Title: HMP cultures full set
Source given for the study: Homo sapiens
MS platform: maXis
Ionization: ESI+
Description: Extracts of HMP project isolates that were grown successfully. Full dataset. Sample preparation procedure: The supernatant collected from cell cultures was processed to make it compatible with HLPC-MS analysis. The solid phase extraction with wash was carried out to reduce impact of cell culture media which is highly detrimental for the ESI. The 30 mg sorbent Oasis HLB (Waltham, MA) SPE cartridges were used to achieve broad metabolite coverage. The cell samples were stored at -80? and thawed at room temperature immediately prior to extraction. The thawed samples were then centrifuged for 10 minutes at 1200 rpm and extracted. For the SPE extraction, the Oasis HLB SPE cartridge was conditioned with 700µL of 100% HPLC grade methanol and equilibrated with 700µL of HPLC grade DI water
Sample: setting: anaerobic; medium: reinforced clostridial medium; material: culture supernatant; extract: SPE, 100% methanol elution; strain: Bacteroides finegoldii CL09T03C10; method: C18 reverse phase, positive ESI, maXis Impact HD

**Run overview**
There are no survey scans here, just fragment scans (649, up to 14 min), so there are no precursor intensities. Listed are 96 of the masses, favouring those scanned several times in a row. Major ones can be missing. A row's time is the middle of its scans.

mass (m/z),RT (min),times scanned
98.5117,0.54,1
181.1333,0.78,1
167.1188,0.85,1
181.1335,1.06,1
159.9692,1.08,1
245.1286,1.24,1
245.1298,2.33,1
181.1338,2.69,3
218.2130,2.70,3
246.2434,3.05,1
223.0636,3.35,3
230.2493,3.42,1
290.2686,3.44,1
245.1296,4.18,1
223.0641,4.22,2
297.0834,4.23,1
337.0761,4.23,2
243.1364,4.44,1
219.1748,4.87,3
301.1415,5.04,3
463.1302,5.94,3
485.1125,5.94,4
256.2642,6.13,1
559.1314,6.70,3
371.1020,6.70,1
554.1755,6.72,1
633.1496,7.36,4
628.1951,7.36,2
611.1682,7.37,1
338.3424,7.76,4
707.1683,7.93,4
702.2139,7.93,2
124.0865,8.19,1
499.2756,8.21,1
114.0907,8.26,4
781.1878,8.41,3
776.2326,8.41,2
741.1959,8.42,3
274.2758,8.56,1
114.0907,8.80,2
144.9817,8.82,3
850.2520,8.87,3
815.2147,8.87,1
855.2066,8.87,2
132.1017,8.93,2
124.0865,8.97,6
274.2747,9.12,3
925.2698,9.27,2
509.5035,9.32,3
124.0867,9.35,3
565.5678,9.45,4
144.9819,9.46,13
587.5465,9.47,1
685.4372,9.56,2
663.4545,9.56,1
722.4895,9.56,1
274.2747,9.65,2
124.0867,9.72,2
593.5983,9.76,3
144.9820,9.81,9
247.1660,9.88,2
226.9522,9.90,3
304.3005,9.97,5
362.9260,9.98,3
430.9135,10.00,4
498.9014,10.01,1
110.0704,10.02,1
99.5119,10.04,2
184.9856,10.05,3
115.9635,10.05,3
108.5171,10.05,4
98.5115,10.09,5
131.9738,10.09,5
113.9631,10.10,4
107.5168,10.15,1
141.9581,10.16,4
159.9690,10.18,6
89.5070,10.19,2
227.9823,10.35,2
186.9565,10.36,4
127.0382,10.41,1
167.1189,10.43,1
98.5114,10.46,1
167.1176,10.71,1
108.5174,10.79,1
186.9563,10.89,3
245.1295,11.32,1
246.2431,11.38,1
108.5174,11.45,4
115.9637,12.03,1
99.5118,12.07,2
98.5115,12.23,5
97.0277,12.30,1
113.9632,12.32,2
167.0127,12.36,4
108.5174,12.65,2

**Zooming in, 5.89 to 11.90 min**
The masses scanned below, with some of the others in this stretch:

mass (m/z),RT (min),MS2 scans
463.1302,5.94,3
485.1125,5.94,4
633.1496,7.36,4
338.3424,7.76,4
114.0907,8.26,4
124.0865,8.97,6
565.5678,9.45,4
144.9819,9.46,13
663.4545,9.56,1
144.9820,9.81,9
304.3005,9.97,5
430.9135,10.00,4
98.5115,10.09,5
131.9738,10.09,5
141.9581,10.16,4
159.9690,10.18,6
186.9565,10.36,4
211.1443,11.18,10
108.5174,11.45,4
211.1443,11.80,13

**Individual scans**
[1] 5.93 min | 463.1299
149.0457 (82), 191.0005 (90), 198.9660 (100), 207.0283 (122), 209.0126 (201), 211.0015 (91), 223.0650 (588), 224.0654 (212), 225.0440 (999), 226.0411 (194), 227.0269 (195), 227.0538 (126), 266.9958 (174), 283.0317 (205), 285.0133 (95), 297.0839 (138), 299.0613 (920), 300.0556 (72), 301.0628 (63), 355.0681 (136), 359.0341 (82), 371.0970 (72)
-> Reads as siloxane background ion. Estimated probability 0.92.

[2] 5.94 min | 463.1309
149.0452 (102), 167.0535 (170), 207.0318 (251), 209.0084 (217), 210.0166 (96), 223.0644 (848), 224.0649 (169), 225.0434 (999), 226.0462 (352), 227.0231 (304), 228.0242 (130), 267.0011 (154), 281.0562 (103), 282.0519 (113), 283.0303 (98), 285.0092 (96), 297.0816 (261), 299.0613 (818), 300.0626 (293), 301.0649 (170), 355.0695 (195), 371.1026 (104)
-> Reads as siloxane background ion. Estimated probability 0.92.

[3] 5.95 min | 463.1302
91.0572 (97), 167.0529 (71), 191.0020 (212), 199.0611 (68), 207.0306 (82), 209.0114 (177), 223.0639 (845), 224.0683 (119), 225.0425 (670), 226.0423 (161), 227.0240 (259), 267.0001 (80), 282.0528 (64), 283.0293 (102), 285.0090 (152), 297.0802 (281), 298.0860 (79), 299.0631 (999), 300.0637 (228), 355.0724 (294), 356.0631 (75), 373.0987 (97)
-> Reads as siloxane background ion. Estimated probability 0.92.

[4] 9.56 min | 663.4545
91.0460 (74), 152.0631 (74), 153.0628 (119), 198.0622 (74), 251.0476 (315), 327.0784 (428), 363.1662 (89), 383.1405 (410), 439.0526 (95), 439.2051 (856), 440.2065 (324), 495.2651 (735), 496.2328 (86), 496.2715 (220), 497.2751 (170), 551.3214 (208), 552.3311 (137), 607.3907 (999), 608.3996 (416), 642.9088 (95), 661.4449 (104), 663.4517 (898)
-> C42H63O4P, [M+H]+: Tris(2,4-di-tert-butylphenyl)phosphate or an isomer (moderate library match). CC(C)(C)c1ccc(OP(=O)(Oc2ccc(C(C)(C)C)cc2C(C)(C)C)Oc2ccc(C(C)(C)C)cc2C(C)(C)C)c(C(C)(C)C)c1. Compound class: Organic acids and derivatives / Organic phosphoric acids and derivatives.
Annotated peaks:
- 383.1405 = C22H24O4P+
- 439.2051 = C26H32O4P+
- 495.2651 = C30H40O4P+
- 496.2715 = C30H41O4P+•
- 552.3311 = C34H49O4P+•
- 607.3907 = C38H56O4P+
- 608.3996 = C38H57O4P+•
- 663.4517 = C42H64O4P+ precursor

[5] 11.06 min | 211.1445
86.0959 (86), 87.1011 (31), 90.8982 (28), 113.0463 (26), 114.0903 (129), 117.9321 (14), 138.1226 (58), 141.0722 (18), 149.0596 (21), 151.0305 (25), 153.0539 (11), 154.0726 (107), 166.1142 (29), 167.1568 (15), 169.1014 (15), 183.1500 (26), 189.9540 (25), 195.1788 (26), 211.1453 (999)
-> Cyclo(proline-leucine), CC(C)CC1NC(=O)C2CCCN2C1=O or a close isomer (C11H18N2O2, [M+H]+). Estimated probability 0.95. Likely class: Carboxylic acids and derivatives.
Annotated peaks:
- 86.0959 = C5H12N+
- 114.0903 = C6H12NO+
- 154.0726 = C7H10N2O2+•
- 183.1500 = C10H19N2O+
- 211.1453 = C11H19N2O2+ precursor
Ranked candidates for C11H18N2O2 [M+H]+:
- Cyclo(proline-leucine), CC(C)CC1NC(=O)C2CCCN2C1=O, p=44%
- CCCCC1NC(=O)C2CCCN2C1=O, p=6%
- none of these, p=50%

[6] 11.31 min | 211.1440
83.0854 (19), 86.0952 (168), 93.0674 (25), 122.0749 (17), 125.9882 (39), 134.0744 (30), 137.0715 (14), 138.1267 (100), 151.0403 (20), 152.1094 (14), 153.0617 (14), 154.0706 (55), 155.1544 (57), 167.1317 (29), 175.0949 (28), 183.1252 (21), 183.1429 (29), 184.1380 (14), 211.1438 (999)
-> Composition C11H19N2O2+; not identified further. Estimated probability 0.92.
Annotated peaks:
- 83.0854 = C6H11+
- 86.0952 = C5H12N+
- 137.0715 = C7H9N2O+
- 138.1267 = C9H16N+
- 155.1544 = C9H19N2+
- 211.1438 = C11H19N2O2+ precursor
Ranked candidates for C11H18N2O2 [M+H]+:
- CCCCC1NC(=O)C2CCCN2C1=O, p=11%
- Cyclo(proline-leucine), CC(C)CC1NC(=O)C2CCCN2C1=O, p=10%
- none of these, p=79%

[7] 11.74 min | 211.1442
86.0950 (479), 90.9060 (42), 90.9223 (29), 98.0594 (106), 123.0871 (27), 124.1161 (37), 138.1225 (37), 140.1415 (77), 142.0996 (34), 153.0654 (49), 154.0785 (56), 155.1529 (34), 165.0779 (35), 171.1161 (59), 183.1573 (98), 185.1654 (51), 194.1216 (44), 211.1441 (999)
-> Composition C11H19N2O2+; not identified further. Estimated probability 0.91.
Annotated peaks:
- 86.0950 = C5H12N+
- 98.0594 = C5H8NO+
- 153.0654 = C7H9N2O2+
- 155.1529 = C9H19N2+
- 211.1441 = C11H19N2O2+ precursor

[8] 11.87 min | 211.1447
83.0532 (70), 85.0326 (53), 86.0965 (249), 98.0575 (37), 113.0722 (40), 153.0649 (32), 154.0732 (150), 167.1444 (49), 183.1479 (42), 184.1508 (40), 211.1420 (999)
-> Likely formula C11H18N2O2 ([M+H]+, ion C11H19N2O2+). Estimated probability 0.95.
Annotated peaks:
- 86.0965 = C5H12N+
- 153.0649 = C7H9N2O2+
- 154.0732 = C7H10N2O2+•
- 183.1479 = C10H19N2O+
- 211.1420 = C11H19N2O2+ precursor
Ranked candidates for C11H18N2O2 [M+H]+:
- Cyclo(proline-leucine), CC(C)CC1NC(=O)C2CCCN2C1=O, p=29%
- none of these, p=71%

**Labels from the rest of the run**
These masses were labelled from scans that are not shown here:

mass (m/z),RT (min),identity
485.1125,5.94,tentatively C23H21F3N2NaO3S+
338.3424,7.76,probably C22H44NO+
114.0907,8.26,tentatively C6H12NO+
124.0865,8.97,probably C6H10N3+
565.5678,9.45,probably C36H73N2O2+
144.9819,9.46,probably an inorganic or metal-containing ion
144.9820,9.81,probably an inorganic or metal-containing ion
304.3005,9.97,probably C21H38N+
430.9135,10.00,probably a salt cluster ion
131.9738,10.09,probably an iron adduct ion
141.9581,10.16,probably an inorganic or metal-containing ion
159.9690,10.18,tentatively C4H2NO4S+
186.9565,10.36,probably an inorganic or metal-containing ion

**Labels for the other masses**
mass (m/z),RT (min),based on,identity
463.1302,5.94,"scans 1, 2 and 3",probably a siloxane background ion
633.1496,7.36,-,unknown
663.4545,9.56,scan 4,"tentatively Tris(2,4-di-tert-butylphenyl)phosphate or an isomer, C42H63O4P [M+H]+, usually a lab contaminant"
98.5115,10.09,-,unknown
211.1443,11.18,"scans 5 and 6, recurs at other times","Cyclo(proline-leucine) or an isomer, C11H18N2O2 [M+H]+ (perhaps background, or a peak's tail)"
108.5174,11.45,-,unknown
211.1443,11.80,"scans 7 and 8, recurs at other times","probably C11H18N2O2 [M+H]+ (perhaps background, or a peak's tail)"